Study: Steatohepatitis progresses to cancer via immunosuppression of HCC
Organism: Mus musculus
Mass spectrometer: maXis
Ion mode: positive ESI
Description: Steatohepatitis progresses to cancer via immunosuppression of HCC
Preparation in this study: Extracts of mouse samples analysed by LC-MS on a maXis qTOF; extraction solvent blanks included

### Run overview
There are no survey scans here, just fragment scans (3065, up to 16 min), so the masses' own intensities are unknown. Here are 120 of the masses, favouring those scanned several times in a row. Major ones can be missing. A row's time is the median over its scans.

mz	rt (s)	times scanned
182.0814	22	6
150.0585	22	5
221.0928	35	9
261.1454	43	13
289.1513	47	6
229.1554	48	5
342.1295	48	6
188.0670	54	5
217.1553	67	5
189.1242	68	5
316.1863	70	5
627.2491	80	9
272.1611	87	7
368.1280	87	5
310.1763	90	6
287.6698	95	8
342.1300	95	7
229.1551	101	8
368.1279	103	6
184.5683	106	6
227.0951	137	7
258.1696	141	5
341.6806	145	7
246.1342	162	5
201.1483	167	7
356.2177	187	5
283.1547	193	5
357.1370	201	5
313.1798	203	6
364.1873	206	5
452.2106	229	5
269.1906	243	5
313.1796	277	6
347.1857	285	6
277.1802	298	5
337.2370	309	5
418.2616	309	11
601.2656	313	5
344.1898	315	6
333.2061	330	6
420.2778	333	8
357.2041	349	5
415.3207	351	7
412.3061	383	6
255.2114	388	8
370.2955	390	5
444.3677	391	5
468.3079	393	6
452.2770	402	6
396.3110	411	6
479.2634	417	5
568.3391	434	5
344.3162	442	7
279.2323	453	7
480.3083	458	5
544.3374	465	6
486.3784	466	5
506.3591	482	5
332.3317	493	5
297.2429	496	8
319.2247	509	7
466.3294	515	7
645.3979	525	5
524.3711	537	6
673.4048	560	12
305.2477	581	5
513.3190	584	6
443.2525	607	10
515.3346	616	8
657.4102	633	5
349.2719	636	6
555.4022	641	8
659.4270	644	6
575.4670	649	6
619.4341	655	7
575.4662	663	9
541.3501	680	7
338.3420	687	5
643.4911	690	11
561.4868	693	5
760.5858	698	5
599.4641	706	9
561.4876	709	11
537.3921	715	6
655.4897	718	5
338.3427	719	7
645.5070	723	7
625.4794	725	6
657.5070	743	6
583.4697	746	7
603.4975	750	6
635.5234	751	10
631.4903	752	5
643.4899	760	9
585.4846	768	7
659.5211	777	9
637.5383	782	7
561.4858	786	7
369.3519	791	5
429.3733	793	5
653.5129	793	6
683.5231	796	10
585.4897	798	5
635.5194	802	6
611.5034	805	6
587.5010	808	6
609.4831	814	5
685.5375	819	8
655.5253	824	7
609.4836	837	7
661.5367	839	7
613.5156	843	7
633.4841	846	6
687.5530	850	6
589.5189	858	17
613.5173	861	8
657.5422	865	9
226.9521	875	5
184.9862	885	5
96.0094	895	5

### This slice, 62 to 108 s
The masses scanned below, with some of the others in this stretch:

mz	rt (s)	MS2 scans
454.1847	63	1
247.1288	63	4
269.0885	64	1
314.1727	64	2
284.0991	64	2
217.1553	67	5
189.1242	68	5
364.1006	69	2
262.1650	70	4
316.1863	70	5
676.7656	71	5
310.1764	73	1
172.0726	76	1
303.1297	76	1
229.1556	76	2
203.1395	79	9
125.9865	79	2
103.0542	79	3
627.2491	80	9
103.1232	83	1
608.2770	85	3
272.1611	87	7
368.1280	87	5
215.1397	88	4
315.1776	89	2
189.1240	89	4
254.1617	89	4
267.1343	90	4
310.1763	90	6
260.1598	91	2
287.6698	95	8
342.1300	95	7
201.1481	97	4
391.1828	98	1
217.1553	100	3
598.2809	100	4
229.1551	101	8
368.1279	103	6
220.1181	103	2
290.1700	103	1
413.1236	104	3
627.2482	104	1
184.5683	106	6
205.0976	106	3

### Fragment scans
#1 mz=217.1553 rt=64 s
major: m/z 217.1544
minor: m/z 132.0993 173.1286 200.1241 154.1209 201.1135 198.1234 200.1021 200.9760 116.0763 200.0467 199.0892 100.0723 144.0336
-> Tentative composition C10H21N2O3+. This scan alone may not settle the call.

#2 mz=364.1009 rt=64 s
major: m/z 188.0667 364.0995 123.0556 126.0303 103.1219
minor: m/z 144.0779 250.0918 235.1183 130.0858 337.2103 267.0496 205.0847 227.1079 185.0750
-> Ion C12H18N3O10+, likely [M+H]+ of C12H17N3O10; structure open. This scan alone may not settle the call.
Peak formulas, by exact mass: 364.0995 precursor; 267.0496 C10H9N3O6+•; 250.0918 C9H16NO7+; 205.0847 C10H11N3O2+•; 188.0667 C6H10N3O4+; 130.0858 C6H12NO2+; 126.0303 C4H4N3O2+; 123.0556 C6H7N2O+
Candidates for C12H17N3O10 [M+H]+, with the chance of each: 0.34 O=C(O)C1OC(OCCn2c([N+](=O)[O-])cnc2CO)C(O)C(O)C1O; 0.06 O=C(O)C1OC(OCc2ncc([N+](=O)[O-])n2CCO)C(O)C(O)C1O (in silico); 0.60 not listed

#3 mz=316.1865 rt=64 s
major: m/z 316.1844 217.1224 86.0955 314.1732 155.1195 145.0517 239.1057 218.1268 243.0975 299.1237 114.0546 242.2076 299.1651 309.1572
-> Fragments with one fitting formula: 114.0546 C5H8NO2+.

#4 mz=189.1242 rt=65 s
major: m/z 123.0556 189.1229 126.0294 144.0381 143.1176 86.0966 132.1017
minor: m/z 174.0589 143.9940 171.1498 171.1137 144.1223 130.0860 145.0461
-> Ion C8H17N2O3+, likely [M+H]+ of C8H16N2O3; structure open. Likely class: Carboxylic acids and derivatives.
Peak formulas, by exact mass: 189.1229 precursor; 171.1137 C8H15N2O2+ loss of H2O; 143.1176 C7H15N2O+ loss of CH2O2; 132.1017 C6H14NO2+ loss of C2H3NO; 130.0860 C6H12NO2+ loss of C2H5NO; 123.0556 C6H7N2O+; 86.0966 C5H12N+

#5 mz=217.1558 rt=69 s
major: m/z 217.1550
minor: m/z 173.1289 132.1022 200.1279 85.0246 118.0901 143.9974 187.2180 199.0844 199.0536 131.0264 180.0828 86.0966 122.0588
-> The ion is C10H21N2O3+. This scan alone may not settle the call.

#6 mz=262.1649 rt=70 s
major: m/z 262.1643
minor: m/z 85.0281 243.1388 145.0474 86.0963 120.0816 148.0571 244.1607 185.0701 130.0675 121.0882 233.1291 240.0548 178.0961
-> Tentative composition C12H24NO5+. This scan alone may not settle the call.

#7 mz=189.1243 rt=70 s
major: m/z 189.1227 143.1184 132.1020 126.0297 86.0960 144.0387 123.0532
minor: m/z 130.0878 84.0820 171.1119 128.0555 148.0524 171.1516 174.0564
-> Ion C8H17N2O3+, likely [M+H]+ of C8H16N2O3; structure open. This scan alone may not settle the call.
Peak formulas, by exact mass: 189.1227 precursor; 171.1119 C8H15N2O2+ loss of H2O; 143.1184 C7H15N2O+ loss of CH2O2; 132.1020 C6H14NO2+ loss of C2H3NO; 86.0960 C5H12N+

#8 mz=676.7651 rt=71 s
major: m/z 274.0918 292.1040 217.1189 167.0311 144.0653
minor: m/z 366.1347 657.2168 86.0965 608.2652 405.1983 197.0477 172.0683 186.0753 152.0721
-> Fragments with one fitting formula: 144.0653 C6H10NO3+, 86.0965 C5H12N+.

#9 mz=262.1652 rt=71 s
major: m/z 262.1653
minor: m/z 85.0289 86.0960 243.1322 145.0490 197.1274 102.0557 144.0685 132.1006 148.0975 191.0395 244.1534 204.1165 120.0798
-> Tentative composition C12H24NO5+.
Peak formulas, by exact mass: 262.1653 precursor; 244.1534 C12H22NO4+ loss of H2O; 148.0975 C6H14NO3+; 145.0490 C6H9O4+; 102.0557 C4H8NO2+; 86.0960 C5H12N+; 85.0289 C4H5O2+

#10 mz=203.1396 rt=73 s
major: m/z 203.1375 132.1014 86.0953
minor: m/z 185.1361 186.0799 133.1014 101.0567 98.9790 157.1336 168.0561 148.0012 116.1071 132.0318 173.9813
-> Mass differences fit CH2O2 to 157.1336.

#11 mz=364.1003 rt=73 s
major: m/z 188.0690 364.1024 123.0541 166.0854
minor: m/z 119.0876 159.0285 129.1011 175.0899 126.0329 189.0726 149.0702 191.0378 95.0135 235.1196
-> Mass differences fit C6H8O6 to 188.0690. Fragments with one fitting formula: 95.0135 C5H3O2+.

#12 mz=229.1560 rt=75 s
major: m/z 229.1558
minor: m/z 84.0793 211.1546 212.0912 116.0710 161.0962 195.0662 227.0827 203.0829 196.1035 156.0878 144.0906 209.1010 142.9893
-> Fragments with one fitting formula: 116.0710 C5H10NO2+.

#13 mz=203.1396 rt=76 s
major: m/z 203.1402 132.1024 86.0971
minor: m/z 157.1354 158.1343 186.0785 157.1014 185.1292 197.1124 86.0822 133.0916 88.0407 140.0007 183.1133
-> [M+H]+ of C9H18N2O3; a weak lead is Ala-Leu, CC(C)CC(NC(=O)C(C)N)C(=O)O or something close to it. Likely class: Carboxylic acids and derivatives.
Peak formulas, by exact mass: 203.1402 precursor; 185.1292 C9H17N2O2+ loss of H2O; 132.1024 C6H14NO2+ loss of C3H5NO; 86.0971 C5H12N+

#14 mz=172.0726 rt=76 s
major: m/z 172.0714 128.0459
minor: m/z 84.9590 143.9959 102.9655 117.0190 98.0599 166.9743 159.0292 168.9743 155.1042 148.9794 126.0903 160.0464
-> [M+H]+ of C6H9N3O3: Metronidazole, Cc1ncc([N+](=O)[O-])n1CCO. Likely class: Azoles.
Peak formulas, by exact mass: 172.0714 precursor; 128.0459 C4H6N3O2+ loss of C2H4O; 98.0599 C5H8NO+ loss of CH2N2O2
Candidates for C6H9N3O3 [M+H]+, with the chance of each: 0.92 Metronidazole, Cc1ncc([N+](=O)[O-])n1CCO; 0.08 not listed

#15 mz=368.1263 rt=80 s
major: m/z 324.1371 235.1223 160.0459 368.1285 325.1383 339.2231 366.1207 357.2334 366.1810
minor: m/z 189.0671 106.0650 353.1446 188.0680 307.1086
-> Mass differences fit CO2 to 324.1371. Fragments with one fitting formula: 106.0650 C7H8N+.

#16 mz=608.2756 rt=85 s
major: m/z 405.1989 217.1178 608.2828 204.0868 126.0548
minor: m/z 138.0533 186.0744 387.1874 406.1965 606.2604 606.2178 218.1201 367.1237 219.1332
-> Tentative composition C24H42N5O13+.
Peak formulas, by exact mass: 608.2828 precursor; 405.1989 C16H29N4O8+; 367.1237 C14H23O11+; 219.1332 C9H19N2O4+; 217.1178 C9H17N2O4+; 204.0868 C8H14NO5+; 186.0744 C6H10N4O3+•; 138.0533 C5H6N4O+•; 126.0548 C6H8NO2+

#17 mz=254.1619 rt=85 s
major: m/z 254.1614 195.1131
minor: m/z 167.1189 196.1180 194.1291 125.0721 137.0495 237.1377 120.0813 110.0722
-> Ion C11H20N5O2+, likely [M+H]+ of C11H19N5O2; structure open. Likely class: Carboxylic acids and derivatives.
Peak formulas, by exact mass: 254.1614 precursor; 195.1131 C10H15N2O2+ loss of CH5N3; 194.1291 C10H16N3O+ loss of CH4N2O; 167.1189 C9H15N2O+ loss of C2H5N3O
Candidates for C11H19N5O2 [M+H]+, with the chance of each: 0.59 Verpacamide A, NC(N)=NCCCC1NC(=O)C2CCCN2C1=O; 0.41 not listed

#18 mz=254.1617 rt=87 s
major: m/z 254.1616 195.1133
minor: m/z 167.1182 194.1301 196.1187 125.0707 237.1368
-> Ion C11H20N5O2+, likely [M+H]+ of C11H19N5O2; structure open. Likely class: Carboxylic acids and derivatives.
Peak formulas, by exact mass: 254.1616 precursor; 195.1133 C10H15N2O2+ loss of CH5N3; 167.1182 C9H15N2O+ loss of C2H5N3O
Candidates for C11H19N5O2 [M+H]+, with the chance of each: 0.59 Verpacamide A, NC(N)=NCCCC1NC(=O)C2CCCN2C1=O; 0.41 not listed

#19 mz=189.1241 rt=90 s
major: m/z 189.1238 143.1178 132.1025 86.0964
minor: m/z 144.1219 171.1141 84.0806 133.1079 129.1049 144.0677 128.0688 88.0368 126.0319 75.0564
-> Putatively Gly-Leu (C8H16N2O3, [M+H]+): CC(C)CC(NC(=O)CN)C(=O)O No standard was run, so an isomer is possible.
Peak formulas, by exact mass: 189.1238 precursor; 143.1178 C7H15N2O+ loss of CH2O2; 132.1025 C6H14NO2+ loss of C2H3NO; 86.0964 C5H12N+

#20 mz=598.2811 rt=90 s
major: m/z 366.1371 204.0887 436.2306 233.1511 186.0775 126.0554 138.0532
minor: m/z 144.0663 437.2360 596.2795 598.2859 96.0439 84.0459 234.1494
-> Ion C24H44N3O14+, likely [M+H]+ of C24H43N3O14; structure open. Likely class: Organooxygen compounds.
Peak formulas, by exact mass: 366.1371 C9H24N3O12+; 234.1494 C14H20NO2+; 233.1511 C13H19N3O+•; 204.0887 C11H12N2O2+•; 144.0663 C6H10NO3+; 126.0554 C6H8NO2+; 96.0439 C5H6NO+
Candidates for C24H43N3O14 [M+H]+, with the chance of each: 0.11 CCC(C)C(NC(=O)C(N)C(C)OC1OC(CO)C(O)C(OC2OC(CO)C(O)C(O)C2O)C1NC(C)=O)C(=O)O (in silico); 0.04 CC(=O)NC1C(OC(C)C(N)C(=O)NC(CC(C)C)C(=O)O)OC(CO)C(O)C1OC1OC(CO)C(O)C(O)C1O (in silico); 0.85 not listed

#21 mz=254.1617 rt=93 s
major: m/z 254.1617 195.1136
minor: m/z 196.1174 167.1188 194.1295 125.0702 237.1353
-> Ion C11H20N5O2+, likely [M+H]+ of C11H19N5O2; structure open. Likely class: Carboxylic acids and derivatives.
Peak formulas, by exact mass: 254.1617 precursor; 195.1136 C10H15N2O2+ loss of CH5N3; 194.1295 C10H16N3O+ loss of CH4N2O; 167.1188 C9H15N2O+ loss of C2H5N3O; 125.0702 C6H9N2O+
Candidates for C11H19N5O2 [M+H]+, with the chance of each: 0.59 Verpacamide A, NC(N)=NCCCC1NC(=O)C2CCCN2C1=O; 0.41 not listed

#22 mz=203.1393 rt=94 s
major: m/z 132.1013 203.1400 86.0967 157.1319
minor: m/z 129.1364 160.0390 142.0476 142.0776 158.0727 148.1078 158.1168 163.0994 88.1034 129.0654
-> Ion C9H19N2O3+, likely [M+H]+ of C9H18N2O3; structure open. Likely class: Carboxylic acids and derivatives.
Peak formulas, by exact mass: 203.1400 precursor; 158.1168 C8H16NO2+ loss of CH3NO; 132.1013 C6H14NO2+ loss of C3H5NO; 129.0654 C5H9N2O2+ loss of C4H10O; 86.0967 C5H12N+
Candidates for C9H18N2O3 [M+H]+, with the chance of each: 0.34 Ala-Leu, CC(C)CC(NC(=O)C(C)N)C(=O)O; 0.29 Ala-Ile, CCC(C)C(NC(=O)C(C)N)C(=O)O; 0.03 2-(3-aminopropanoylamino)-3-methylpentanoic acid, CCC(C)C(NC(=O)CCN)C(=O)O; 0.34 not listed

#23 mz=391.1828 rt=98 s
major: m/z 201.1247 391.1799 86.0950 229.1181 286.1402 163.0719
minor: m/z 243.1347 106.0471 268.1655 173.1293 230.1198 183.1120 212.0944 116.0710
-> Fragments with one fitting formula: 116.0710 C5H10NO2+.

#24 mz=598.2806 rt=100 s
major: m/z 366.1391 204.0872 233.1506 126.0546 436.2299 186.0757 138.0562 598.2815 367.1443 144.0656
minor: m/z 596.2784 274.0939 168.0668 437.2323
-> Ion C24H44N3O14+, likely [M+H]+ of C24H43N3O14; structure open.
Peak formulas, by exact mass: 436.2299 C18H34N3O9+; 366.1391 C14H24NO10+; 274.0939 C14H14N2O4+•; 233.1506 C10H21N2O4+; 204.0872 C8H14NO5+; 186.0757 C8H12NO4+; 144.0656 C6H10NO3+; 126.0546 C6H8NO2+
Candidates for C24H43N3O14 [M+H]+, with the chance of each: 0.11 CCC(C)C(NC(=O)C(N)C(C)OC1OC(CO)C(O)C(OC2OC(CO)C(O)C(O)C2O)C1NC(C)=O)C(=O)O (in silico); 0.04 CC(=O)NC1C(OC(C)C(N)C(=O)NC(CC(C)C)C(=O)O)OC(CO)C(O)C1OC1OC(CO)C(O)C(O)C1O (in silico); 0.85 not listed

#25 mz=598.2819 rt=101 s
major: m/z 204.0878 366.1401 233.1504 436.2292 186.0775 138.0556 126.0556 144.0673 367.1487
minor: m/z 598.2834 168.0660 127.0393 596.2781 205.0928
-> Ion C24H44N3O14+, likely [M+H]+ of C24H43N3O14; structure open. Likely class: Organooxygen compounds.
Peak formulas, by exact mass: 436.2292 C18H34N3O9+; 366.1401 C14H24NO10+; 233.1504 C10H21N2O4+; 204.0878 C8H14NO5+; 168.0660 C8H10NO3+; 144.0673 C9H8N2+•; 138.0556 C7H8NO2+; 127.0393 C6H7O3+; 126.0556 C6H8NO2+
Candidates for C24H43N3O14 [M+H]+, with the chance of each: 0.11 CCC(C)C(NC(=O)C(N)C(C)OC1OC(CO)C(O)C(OC2OC(CO)C(O)C(O)C2O)C1NC(C)=O)C(=O)O (in silico); 0.04 CC(=O)NC1C(OC(C)C(N)C(=O)NC(CC(C)C)C(=O)O)OC(CO)C(O)C1OC1OC(CO)C(O)C(O)C1O (in silico); 0.85 not listed

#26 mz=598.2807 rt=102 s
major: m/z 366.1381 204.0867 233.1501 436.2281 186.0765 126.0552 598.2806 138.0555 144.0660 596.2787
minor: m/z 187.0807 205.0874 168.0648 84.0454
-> Ion C24H44N3O14+, likely [M+H]+ of C24H43N3O14; structure open. Likely class: Organooxygen compounds.
Peak formulas, by exact mass: 436.2281 C18H34N3O9+; 366.1381 C14H24NO10+; 233.1501 C10H21N2O4+; 204.0867 C8H14NO5+; 186.0765 C8H12NO4+; 168.0648 C8H10NO3+; 144.0660 C6H10NO3+; 138.0555 C7H8NO2+; 126.0552 C6H8NO2+
Candidates for C24H43N3O14 [M+H]+, with the chance of each: 0.11 CCC(C)C(NC(=O)C(N)C(C)OC1OC(CO)C(O)C(OC2OC(CO)C(O)C(O)C2O)C1NC(C)=O)C(=O)O (in silico); 0.04 CC(=O)NC1C(OC(C)C(N)C(=O)NC(CC(C)C)C(=O)O)OC(CO)C(O)C1OC1OC(CO)C(O)C(O)C1O (in silico); 0.85 not listed

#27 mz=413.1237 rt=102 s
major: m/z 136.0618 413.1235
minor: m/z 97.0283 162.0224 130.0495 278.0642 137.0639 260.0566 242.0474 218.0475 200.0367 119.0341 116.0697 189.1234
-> Ion C15H21N6O6S+, likely [M+H]+ of C15H20N6O6S; structure open. Likely class: 5'-deoxyribonucleosides.
Peak formulas, by exact mass: 413.1235 precursor; 242.0474 C10H12NO4S+; 162.0224 C5H8NO3S+; 136.0618 C5H6N5+; 130.0495 C5H8NO3+; 97.0283 C5H5O2+
Candidates for C15H20N6O6S [M+H]+, with the chance of each: 0.22 CC(=O)NC(CSCC1OC(n2cnc3c(N)ncnc32)C(O)C1O)C(=O)O (in silico); 0.78 not listed

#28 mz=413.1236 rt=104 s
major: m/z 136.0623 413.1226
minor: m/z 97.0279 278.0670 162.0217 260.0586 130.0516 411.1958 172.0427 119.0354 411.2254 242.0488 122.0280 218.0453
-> Ion C15H21N6O6S+, likely [M+H]+ of C15H20N6O6S; structure open.
Peak formulas, by exact mass: 413.1226 precursor; 172.0427 C7H10NO2S+; 162.0217 C5H8NO3S+; 136.0623 C5H6N5+; 97.0279 C5H5O2+
Candidates for C15H20N6O6S [M+H]+, with the chance of each: 0.22 CC(=O)NC(CSCC1OC(n2cnc3c(N)ncnc32)C(O)C1O)C(=O)O (in silico); 0.78 not listed

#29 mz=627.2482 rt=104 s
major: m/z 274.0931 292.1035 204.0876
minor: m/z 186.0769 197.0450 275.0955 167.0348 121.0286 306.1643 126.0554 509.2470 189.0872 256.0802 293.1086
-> Fragments with one fitting formula: 126.0554 C6H8NO2+.

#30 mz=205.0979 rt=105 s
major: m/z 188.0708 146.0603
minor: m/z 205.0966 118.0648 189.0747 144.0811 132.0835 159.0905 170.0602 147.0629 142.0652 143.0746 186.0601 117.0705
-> [M+H]+, C11H12N2O2, NC(Cc1c[nH]c2ccccc12)C(=O)O, Tryptophan [level 2] Alternative with the same formula: O=C(O)CNCc1c[nH]c2ccccc12.
Peak formulas, by exact mass: 205.0966 precursor; 188.0708 C11H10NO2+ loss of NH3; 170.0602 C11H8NO+ loss of H2O + NH3; 146.0603 C9H8NO+ loss of C2H5NO; 144.0811 C10H10N+ loss of CH3NO2; 142.0652 C10H8N+ loss of CH5NO2; 118.0648 C8H8N+ loss of C3H5NO2

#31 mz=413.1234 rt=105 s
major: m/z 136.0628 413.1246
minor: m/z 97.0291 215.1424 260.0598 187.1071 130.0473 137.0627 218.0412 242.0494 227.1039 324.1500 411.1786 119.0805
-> Ion C15H21N6O6S+, likely [M+H]+ of C15H20N6O6S; structure open. Likely class: 5'-deoxyribonucleosides. This scan alone may not settle the call.
Peak formulas, by exact mass: 413.1246 precursor; 242.0494 C10H12NO4S+; 218.0412 C6H8N3O6+; 187.1071 C8H15N2O3+; 137.0627 C5H13O2S+; 97.0291 C5H5O2+
Candidates for C15H20N6O6S [M+H]+, with the chance of each: 0.19 CC(=O)NC(CSCC1OC(n2cnc3c(N)ncnc32)C(O)C1O)C(=O)O (in silico); 0.81 not listed

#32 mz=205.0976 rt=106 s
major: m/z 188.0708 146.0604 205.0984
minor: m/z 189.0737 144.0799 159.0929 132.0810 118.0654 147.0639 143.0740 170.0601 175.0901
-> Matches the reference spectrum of Tryptophan. Formula C11H12N2O2, ion [M+H]+, structure NC(Cc1c[nH]c2ccccc12)C(=O)O. Alternative with the same formula: O=C(O)CNCc1c[nH]c2ccccc12.
Peak formulas, by exact mass: 205.0984 precursor; 188.0708 C11H10NO2+ loss of NH3; 170.0601 C11H8NO+ loss of H2O + NH3; 146.0604 C9H8NO+ loss of C2H5NO; 144.0799 C10H10N+ loss of CH3NO2; 132.0810 C9H10N+ loss of C2H3NO2; 118.0654 C8H8N+ loss of C3H5NO2

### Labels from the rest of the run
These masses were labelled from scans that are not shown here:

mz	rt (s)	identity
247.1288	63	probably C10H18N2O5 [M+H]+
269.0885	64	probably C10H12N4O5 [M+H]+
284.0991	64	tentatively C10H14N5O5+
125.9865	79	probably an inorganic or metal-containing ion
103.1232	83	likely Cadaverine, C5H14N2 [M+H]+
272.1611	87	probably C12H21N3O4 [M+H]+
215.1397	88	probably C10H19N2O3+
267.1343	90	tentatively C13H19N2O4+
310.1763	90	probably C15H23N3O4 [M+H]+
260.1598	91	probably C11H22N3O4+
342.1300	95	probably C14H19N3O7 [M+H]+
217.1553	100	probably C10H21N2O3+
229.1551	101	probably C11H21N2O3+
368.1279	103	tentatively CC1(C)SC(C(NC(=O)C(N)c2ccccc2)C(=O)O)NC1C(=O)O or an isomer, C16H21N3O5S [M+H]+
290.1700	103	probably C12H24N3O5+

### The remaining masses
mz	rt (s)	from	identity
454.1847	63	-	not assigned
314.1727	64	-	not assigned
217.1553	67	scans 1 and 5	tentatively C10H21N2O3+
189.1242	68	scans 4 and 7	probably C8H16N2O3 [M+H]+
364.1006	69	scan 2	probably C12H17N3O10 [M+H]+
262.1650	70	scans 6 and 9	tentatively C12H24NO5+
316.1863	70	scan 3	not assigned
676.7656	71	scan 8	not assigned
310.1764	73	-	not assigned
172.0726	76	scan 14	Metronidazole, C6H9N3O3 [M+H]+
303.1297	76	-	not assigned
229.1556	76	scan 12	not assigned
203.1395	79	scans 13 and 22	tentatively Ala-Leu or an isomer, C9H18N2O3 [M+H]+
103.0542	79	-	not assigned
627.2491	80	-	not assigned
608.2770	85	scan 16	tentatively C24H42N5O13+
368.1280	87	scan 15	not assigned
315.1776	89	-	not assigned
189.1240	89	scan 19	putatively Gly-Leu or an isomer, C8H16N2O3 [M+H]+
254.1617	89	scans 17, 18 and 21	probably C11H19N5O2 [M+H]+
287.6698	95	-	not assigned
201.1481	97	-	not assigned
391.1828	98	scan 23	not assigned
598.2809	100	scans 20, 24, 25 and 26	probably C24H43N3O14 [M+H]+
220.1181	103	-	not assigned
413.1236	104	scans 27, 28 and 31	probably C15H20N6O6S [M+H]+
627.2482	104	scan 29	not assigned
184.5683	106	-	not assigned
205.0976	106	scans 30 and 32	putatively Tryptophan or an isomer, C11H12N2O2 [M+H]+